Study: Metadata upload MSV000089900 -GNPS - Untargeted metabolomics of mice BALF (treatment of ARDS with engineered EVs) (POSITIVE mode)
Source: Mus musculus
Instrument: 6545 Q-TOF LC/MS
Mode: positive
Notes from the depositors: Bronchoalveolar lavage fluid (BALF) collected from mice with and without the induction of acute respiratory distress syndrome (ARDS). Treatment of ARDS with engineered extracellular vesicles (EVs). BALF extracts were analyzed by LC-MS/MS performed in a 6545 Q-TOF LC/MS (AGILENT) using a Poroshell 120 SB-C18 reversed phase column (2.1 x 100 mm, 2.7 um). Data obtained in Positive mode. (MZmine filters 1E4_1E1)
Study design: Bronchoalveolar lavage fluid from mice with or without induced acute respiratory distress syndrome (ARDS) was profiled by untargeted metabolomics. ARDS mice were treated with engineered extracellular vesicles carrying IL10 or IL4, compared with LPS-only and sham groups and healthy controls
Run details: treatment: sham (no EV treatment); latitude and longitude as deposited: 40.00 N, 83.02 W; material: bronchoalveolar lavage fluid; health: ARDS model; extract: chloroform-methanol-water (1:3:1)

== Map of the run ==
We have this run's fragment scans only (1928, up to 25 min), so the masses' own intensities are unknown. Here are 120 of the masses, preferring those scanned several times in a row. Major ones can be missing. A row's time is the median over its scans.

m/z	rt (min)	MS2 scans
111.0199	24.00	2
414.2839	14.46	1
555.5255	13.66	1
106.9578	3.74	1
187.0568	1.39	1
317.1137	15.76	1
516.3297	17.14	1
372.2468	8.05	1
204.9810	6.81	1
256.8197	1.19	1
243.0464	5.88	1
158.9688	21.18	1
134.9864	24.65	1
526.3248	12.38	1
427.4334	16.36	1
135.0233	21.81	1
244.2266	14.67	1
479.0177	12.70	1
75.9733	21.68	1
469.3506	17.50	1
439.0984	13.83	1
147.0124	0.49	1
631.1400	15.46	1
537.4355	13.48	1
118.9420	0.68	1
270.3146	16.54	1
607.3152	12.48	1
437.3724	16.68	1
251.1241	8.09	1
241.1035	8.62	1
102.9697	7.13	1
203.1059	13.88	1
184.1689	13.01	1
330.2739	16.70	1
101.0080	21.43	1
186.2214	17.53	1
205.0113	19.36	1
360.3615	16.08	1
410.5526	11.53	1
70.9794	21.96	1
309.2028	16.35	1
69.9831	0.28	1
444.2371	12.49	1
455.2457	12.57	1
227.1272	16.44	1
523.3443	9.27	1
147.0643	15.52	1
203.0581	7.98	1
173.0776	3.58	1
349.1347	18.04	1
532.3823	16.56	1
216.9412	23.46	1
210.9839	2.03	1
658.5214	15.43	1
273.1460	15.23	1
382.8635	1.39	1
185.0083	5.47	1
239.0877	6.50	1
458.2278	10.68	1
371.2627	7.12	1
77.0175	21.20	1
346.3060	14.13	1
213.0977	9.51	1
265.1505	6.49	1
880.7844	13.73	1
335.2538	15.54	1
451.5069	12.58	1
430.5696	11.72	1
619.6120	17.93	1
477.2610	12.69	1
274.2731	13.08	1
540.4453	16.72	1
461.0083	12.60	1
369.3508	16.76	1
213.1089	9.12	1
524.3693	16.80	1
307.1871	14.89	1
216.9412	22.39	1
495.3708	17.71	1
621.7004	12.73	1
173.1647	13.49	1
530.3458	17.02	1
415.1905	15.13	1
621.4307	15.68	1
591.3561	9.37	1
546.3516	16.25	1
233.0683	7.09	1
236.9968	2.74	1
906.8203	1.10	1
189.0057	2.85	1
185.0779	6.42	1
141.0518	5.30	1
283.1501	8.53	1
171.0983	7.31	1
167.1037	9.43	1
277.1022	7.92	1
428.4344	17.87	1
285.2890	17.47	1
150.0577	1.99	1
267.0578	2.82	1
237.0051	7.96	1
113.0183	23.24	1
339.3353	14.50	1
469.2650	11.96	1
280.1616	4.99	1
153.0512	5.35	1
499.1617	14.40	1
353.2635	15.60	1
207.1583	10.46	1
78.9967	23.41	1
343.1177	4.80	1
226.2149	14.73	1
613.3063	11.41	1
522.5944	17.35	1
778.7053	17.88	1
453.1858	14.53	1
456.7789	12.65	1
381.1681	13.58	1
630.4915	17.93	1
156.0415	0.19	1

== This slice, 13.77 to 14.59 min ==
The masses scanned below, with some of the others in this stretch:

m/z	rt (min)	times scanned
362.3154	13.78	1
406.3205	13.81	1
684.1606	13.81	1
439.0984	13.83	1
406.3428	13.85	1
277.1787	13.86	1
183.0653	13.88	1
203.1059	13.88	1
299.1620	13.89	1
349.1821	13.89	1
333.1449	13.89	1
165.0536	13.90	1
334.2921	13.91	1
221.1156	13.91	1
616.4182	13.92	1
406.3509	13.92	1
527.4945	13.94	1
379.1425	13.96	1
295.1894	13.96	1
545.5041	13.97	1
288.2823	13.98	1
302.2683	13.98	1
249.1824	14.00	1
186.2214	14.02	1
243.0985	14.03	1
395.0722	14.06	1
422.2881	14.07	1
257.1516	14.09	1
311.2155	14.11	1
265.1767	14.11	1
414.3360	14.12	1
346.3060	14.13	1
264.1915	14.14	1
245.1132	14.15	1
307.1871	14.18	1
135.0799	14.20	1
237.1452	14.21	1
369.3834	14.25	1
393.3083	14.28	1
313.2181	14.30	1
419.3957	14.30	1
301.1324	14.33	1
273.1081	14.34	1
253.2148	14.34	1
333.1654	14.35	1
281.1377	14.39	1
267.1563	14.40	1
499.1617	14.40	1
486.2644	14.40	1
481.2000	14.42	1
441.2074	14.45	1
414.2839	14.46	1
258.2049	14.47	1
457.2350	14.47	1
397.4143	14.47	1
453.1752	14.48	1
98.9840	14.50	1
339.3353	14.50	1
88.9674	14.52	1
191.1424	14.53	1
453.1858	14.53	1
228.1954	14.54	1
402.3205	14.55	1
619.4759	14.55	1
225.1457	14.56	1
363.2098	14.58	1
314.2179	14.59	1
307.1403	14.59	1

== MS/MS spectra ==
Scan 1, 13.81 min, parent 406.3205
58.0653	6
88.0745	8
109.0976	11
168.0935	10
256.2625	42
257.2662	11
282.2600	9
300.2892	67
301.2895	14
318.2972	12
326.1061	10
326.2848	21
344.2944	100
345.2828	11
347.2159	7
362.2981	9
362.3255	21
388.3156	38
No annotation.

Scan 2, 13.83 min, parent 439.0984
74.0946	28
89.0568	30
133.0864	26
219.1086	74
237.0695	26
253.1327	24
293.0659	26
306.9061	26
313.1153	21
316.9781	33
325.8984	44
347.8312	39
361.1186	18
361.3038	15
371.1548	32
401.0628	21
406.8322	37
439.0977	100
Tentative composition C21H20NaO9+. This scan alone may not settle the call. Much of the strong signal is not assigned to this ion.

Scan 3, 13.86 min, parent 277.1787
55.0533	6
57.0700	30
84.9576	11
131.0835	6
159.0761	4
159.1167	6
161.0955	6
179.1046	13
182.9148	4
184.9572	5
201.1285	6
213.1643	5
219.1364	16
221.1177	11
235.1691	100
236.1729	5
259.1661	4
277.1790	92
C17H25O3+; most likely C17H24O3 as [M+H]+. No structure assigned.
Peaks: 277.1790 C17H25O3+ (precursor); 235.1691 C15H23O2+ (C2H2O lost); 219.1364 C14H19O2+ (C3H6O lost); 179.1046 C11H15O2+ (C6H10O lost); 161.0955 C11H13O+ (C6H12O2 lost); 159.1167 C12H15+ (C5H10O3 lost); 57.0700 C4H9+; 55.0533 C4H7+
Candidates for C17H24O3 [M+H]+, with the chance of each: (2,6-ditert-butyl-4-formylphenyl) acetate, CC(=O)Oc1c(C(C)(C)C)cc(C=O)cc1C(C)(C)C 34%; (2,4-ditert-butyl-6-formylphenyl) acetate, CC(=O)Oc1c(C=O)cc(C(C)(C)C)cc1C(C)(C)C 5%; (3,6-ditert-butyl-2-formylphenyl) acetate, CC(=O)Oc1c(C(C)(C)C)ccc(C(C)(C)C)c1C=O 3%; CC(=O)OC=C1C=C(C(C)(C)C)C(=O)C(C(C)(C)C)=C1 3%; not listed 55%

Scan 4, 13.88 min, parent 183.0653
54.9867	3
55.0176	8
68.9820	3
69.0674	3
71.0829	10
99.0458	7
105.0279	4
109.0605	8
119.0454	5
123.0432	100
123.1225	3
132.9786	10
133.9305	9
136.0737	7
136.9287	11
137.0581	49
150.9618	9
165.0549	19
C9H11O4+; most likely C9H10O4 as [M+H]+. No structure assigned.
Peaks: 137.0581 C8H9O2+ (CH2O2 lost); 123.0432 C7H7O2+ (C2H4O2 lost); 55.0176 C3H3O+ (C6H8O3 lost)
Candidates for C9H10O4 [M+H]+, with the chance of each: 4-(2,3-dihydroxyprop-1-enyl)benzene-1,2-diol, OCC(O)=Cc1ccc(O)c(O)c1 11%; Dihydrocaffeic acid, O=C(O)CCc1ccc(O)c(O)c1 5%; not listed 84%

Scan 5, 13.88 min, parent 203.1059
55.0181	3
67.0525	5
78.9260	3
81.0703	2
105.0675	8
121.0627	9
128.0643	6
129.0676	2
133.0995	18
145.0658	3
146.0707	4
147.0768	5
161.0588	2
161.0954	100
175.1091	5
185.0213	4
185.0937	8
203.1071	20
Tentative composition C13H15O2+. This scan alone may not settle the call.
Peaks: 203.1071 C13H15O2+ (precursor); 161.0954 C11H13O+ (C2H2O lost); 133.0995 C10H13+ (C3H2O2 lost)

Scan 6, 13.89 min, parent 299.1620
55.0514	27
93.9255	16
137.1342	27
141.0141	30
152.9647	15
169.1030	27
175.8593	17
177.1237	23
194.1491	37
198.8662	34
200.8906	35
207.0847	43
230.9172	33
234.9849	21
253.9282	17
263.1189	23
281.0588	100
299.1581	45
Comes out with scan 3, and together they fit one molecule, C17H24O3, as [M+H]+ there and [M+Na]+ here. That would make the ion C17H24NaO3+.

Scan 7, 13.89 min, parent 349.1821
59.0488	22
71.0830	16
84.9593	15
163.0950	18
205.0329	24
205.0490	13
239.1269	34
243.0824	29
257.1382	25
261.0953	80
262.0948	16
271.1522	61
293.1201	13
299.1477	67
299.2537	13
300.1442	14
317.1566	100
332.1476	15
Losses from the precursor: CH4O to 317.1566, C4H8 to 293.1201.

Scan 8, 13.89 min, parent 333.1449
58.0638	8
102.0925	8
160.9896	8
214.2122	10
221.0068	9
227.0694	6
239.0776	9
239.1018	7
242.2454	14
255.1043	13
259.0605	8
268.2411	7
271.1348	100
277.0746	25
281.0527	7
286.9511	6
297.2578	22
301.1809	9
Tentative composition C17H26KO4+. Another ion of the same compound would help confirm this. Much of the strong signal is not assigned to this ion.

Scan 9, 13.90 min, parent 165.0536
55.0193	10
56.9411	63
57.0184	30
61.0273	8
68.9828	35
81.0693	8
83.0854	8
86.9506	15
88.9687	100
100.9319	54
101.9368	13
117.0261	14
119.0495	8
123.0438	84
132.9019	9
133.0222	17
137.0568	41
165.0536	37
Ion formula C9H9O3+; adduct and structure open. Another ion of the same compound would help confirm this. Much of the strong signal is not assigned to this ion.

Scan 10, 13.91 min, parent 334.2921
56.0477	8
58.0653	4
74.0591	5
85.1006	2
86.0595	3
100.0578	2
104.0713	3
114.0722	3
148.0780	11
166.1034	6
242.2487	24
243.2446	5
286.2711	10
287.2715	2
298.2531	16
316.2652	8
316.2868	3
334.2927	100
Ion formula C18H40NO4+; adduct and structure open. This scan alone may not settle the call.

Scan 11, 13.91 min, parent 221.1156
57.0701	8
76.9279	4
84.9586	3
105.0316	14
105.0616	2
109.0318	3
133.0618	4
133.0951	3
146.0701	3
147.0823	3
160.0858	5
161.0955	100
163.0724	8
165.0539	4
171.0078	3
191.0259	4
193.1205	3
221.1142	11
C13H17O3+; most likely C13H16O3 as [M+H]+. No structure assigned. This scan alone may not settle the call.
Peaks: 221.1142 C13H17O3+ (precursor); 161.0955 C11H13O+ (C2H4O2 lost); 57.0701 C4H9+ (C9H8O3 lost)

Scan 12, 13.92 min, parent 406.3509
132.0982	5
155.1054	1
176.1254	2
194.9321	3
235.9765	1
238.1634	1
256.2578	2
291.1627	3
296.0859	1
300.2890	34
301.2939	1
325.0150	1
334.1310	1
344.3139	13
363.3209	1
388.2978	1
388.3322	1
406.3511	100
Tentative composition C22H48NO5+. This scan alone may not settle the call.
Peaks: 406.3511 C22H48NO5+ (precursor); 344.3139 C20H42NO3+ (C2H6O2 lost); 300.2890 C18H38NO2+ (C4H10O3 lost)

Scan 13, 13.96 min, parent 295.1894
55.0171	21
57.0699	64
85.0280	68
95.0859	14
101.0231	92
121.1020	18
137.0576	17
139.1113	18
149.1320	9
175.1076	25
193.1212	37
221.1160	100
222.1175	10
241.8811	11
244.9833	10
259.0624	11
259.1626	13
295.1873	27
C17H27O4+; most likely C17H26O4 as [M+H]+. No structure assigned.
Peaks: 295.1873 C17H27O4+ (precursor); 221.1160 C13H17O3+ (C4H10O lost); 193.1212 C12H17O2+ (C5H10O2 lost); 149.1320 C11H17+ (C6H10O4 lost); 139.1113 C9H15O+ (C8H12O3 lost); 101.0231 C4H5O3+ (C13H22O lost); 95.0859 C7H11+; 85.0280 C4H5O2+; 57.0699 C4H9+; 55.0171 C3H3O+

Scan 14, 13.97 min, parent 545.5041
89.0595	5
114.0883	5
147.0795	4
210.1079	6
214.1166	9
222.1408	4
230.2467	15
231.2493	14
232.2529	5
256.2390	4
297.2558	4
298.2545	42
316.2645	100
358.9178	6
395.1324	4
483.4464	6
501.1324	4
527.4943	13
Losses from the precursor: H2O to 527.4943.

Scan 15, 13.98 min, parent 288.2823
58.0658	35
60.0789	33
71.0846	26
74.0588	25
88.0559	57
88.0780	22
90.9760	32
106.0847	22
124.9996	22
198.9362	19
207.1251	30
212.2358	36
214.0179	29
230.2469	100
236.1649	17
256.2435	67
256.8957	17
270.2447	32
Unassigned.

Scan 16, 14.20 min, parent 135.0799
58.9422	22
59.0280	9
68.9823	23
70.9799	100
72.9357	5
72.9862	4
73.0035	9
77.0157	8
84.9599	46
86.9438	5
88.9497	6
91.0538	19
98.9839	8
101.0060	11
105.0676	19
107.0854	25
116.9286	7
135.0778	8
C9H11O+; most likely C9H10O as [M+H]+. No structure assigned. Much of the strong signal is not assigned to this ion.

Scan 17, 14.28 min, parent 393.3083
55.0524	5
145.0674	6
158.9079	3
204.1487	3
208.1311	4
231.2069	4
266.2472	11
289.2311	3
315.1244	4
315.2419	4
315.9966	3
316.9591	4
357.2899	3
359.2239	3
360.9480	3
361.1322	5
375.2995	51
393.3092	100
Tentative composition C23H41N2O3+.
Peaks: 393.3092 C23H41N2O3+ (precursor); 375.2995 C23H39N2O2+ (H2O lost); 357.2899 C23H37N2O+ (2 H2O lost); 315.2419 C20H31N2O+; 266.2472 C17H32NO+ (C6H9NO2 lost); 231.2069 C12H27N2O2+ (C11H14O lost); 208.1311 C12H18NO2+ (C11H23NO lost)

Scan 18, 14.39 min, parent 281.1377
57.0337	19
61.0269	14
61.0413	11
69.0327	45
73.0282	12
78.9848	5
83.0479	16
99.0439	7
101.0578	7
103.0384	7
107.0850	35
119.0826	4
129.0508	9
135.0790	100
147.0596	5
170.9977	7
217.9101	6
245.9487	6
Ion formula C15H21O5+; adduct and structure open.
Peaks: 135.0790 C9H11O+ (C6H10O4 lost); 107.0850 C8H11+ (C7H10O5 lost); 103.0384 C4H7O3+ (C11H14O2 lost); 99.0439 C5H7O2+ (C10H14O3 lost); 83.0479 C5H7O+ (C10H14O4 lost); 73.0282 C3H5O2+; 69.0327 C4H5O+; 57.0337 C3H5O+
Candidates for C15H22O6 [M+H-H2O]+, with the chance of each: Cc1ccc(C2OC(CO)C(O)C(C(O)CO)O2)cc1C 27%; Cc1ccc(C2OCC(O)C(C(O)C(O)CO)O2)cc1C 9%; Cc1ccc(C2OCC(O)C(C(O)C(O)CO)O2)c(C)c1 7%; not listed 57%

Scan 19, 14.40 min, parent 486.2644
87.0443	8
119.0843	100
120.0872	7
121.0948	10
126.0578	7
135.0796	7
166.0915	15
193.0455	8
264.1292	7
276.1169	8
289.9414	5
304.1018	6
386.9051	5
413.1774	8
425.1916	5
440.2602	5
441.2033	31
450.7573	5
Not annotated.

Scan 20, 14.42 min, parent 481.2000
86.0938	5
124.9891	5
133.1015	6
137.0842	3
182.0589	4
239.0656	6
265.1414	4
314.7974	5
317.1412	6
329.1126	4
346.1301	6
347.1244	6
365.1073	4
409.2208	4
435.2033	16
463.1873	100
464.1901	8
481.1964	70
Losses from the precursor: H2O to 463.1873. Tentative formulas, best first: C23H33N2O7S+ 0.11.

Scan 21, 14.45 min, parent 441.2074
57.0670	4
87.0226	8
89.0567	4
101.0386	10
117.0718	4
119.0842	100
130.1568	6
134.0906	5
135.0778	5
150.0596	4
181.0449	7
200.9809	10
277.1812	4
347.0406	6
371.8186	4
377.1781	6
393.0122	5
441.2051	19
Unknown.

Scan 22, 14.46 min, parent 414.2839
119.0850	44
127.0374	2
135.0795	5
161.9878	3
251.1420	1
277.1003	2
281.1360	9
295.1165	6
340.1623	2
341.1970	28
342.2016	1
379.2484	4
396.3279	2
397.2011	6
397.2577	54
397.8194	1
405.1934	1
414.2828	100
Losses from the precursor: NH3 to 397.2577.

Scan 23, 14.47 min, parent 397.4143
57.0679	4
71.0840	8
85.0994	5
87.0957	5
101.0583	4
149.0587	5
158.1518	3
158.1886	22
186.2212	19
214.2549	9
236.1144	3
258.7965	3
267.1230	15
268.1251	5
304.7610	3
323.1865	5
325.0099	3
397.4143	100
C25H53N2O+; most likely C25H52N2O as [M+H]+. No structure assigned.

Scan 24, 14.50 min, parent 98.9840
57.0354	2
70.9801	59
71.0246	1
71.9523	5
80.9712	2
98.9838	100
Likely inorganic or metal-containing ion.

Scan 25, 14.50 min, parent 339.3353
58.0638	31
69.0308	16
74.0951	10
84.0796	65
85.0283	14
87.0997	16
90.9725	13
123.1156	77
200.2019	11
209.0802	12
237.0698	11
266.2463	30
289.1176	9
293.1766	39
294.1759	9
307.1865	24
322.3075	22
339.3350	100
Tentative composition C21H43N2O+.
Peaks: 339.3350 C21H43N2O+ (precursor); 322.3075 C21H40NO+ (NH3 lost); 266.2463 C17H32NO+ (C4H11N lost); 123.1156 C9H15+; 84.0796 C5H10N+; 74.0951 C4H12N+; 58.0638 C3H8N+
Candidates for C21H42N2O [M+H]+, with the chance of each: N-(2,2,6,6-tetramethylpiperidin-4-yl)dodecanamide, CCCCCCCCCCCC(=O)NC1CC(C)(C)NC(C)(C)C1 19%; not listed 81%

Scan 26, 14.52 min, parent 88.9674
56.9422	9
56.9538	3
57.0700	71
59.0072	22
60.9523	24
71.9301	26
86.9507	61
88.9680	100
Likely inorganic or metal-containing ion. This scan alone may not settle the call.

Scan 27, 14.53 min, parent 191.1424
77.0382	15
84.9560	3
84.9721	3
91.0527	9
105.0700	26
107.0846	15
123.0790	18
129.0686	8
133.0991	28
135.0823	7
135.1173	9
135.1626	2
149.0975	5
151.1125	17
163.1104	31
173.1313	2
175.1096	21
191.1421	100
Tentative composition C13H19O+. This scan alone may not settle the call.
Peaks: 191.1421 C13H19O+ (precursor); 173.1313 C13H17+ (H2O lost); 163.1104 C11H15O+ (C2H4 lost); 129.0686 C10H9+; 123.0790 C8H11O+ (C5H8 lost); 107.0846 C8H11+ (C5H8O lost); 105.0700 C8H9+ (C5H10O lost); 77.0382 C6H5+ (C7H14O lost)
Candidates for C13H18O [M+H]+, with the chance of each: 4-[(E)-but-2-enylidene]-3,5,5-trimethylcyclohex-2-en-1-one, CC=CC=C1C(C)=CC(=O)CC1(C)C 18%; Megastigmatrienone, C=CC=CC1C(C)=CC(=O)CC1(C)C 3%; 2-ethenyl-4,6,6-trimethylspiro[2.5]oct-4-en-8-one, C=CC1CC12C(=O)CC(C)(C)C=C2C 3%; 3-(4-Isopropylphenyl)isobutyraldehyde, CC(C=O)Cc1ccc(C(C)C)cc1 3%; not listed 73%

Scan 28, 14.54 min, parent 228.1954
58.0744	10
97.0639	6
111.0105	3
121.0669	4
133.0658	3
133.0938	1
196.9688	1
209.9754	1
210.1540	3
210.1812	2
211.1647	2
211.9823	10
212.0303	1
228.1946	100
Tentative composition C13H26NO2+.

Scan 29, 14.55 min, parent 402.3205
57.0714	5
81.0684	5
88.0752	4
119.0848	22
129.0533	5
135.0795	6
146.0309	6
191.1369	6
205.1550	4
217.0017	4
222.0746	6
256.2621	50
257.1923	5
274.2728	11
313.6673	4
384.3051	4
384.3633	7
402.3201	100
Tentative composition C22H44NO5+.
Peaks: 402.3201 C22H44NO5+ (precursor); 274.2728 C16H36NO2+ (C6H8O3 lost); 256.2621 C16H34NO+ (C6H10O4 lost); 135.0795 C9H11O+; 129.0533 C6H9O3+; 119.0848 C9H11+; 88.0752 C4H10NO+; 81.0684 C6H9+

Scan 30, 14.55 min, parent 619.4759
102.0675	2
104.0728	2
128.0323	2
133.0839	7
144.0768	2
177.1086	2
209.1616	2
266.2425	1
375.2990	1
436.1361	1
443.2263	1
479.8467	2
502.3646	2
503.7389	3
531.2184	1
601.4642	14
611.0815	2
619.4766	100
Tentative composition C34H67O9+. This scan alone may not settle the call.

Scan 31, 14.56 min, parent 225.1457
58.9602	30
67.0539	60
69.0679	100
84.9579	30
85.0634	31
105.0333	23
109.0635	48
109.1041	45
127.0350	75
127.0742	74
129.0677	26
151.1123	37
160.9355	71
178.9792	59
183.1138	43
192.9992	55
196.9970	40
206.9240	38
Unknown.

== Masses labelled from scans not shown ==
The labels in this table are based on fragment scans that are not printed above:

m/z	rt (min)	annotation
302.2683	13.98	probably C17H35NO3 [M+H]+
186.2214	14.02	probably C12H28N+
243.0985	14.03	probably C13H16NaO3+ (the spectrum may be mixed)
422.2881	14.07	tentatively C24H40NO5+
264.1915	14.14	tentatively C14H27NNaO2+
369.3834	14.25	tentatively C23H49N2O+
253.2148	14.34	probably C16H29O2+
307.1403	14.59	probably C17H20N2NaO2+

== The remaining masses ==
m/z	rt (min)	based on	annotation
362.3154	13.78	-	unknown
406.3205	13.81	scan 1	unknown
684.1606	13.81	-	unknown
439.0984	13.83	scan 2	tentatively C21H20NaO9+ (the spectrum may be mixed)
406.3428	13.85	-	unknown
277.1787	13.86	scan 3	probably C17H24O3 [M+H]+
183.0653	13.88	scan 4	probably C9H10O4 [M+H]+
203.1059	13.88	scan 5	tentatively C13H15O2+
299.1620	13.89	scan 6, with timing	probably [M+Na]+ of the molecule that gives 277.1787 (C17H24O3)
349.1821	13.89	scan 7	unknown
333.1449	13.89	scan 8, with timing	probably [M+K]+ of the molecule that gives 295.1894 (C17H26O4)
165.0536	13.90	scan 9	probably C9H9O3+ (the spectrum may be mixed)
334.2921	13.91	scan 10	probably C18H40NO4+
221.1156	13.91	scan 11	probably C13H16O3 [M+H]+
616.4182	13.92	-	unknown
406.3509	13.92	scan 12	tentatively C22H48NO5+
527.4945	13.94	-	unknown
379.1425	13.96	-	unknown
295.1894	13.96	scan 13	probably C17H26O4 [M+H]+
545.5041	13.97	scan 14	unknown
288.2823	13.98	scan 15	unknown
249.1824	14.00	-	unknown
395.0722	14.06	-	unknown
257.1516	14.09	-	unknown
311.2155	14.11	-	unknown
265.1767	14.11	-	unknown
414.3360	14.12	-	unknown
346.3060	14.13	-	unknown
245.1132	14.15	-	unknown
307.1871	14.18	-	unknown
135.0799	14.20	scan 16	probably C9H10O [M+H]+ (the spectrum may be mixed)
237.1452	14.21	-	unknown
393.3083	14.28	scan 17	tentatively C23H41N2O3+
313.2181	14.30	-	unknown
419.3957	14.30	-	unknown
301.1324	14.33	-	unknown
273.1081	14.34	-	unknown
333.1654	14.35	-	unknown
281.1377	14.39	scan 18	C15H21O5+
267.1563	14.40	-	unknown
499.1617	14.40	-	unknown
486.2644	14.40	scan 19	unknown
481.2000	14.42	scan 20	unknown
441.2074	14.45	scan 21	unknown
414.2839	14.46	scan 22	unknown
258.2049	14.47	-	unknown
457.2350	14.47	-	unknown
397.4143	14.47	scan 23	probably C25H52N2O [M+H]+
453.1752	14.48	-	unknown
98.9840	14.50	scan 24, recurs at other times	probably an inorganic or metal-containing ion (perhaps background, or a peak's tail)
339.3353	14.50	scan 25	tentatively C21H43N2O+
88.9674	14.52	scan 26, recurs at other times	probably an inorganic or metal-containing ion (perhaps background, or a peak's tail)
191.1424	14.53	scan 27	tentatively C13H19O+, in a PEG-type series, so probably a contaminant
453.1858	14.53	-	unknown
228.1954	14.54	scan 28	tentatively C13H26NO2+
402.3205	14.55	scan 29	tentatively C22H44NO5+
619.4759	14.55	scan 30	tentatively C34H67O9+
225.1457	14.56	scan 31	unknown
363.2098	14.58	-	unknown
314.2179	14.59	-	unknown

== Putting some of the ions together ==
- At 13.86 min, 2 masses probably come from one molecule, C17H24O3: 277.1787 [M+H]+ and 299.1620 [M+Na]+.
- At 13.96 min, 2 masses probably come from one molecule, C17H26O4: 295.1894 [M+H]+ and 333.1449 [M+K]+.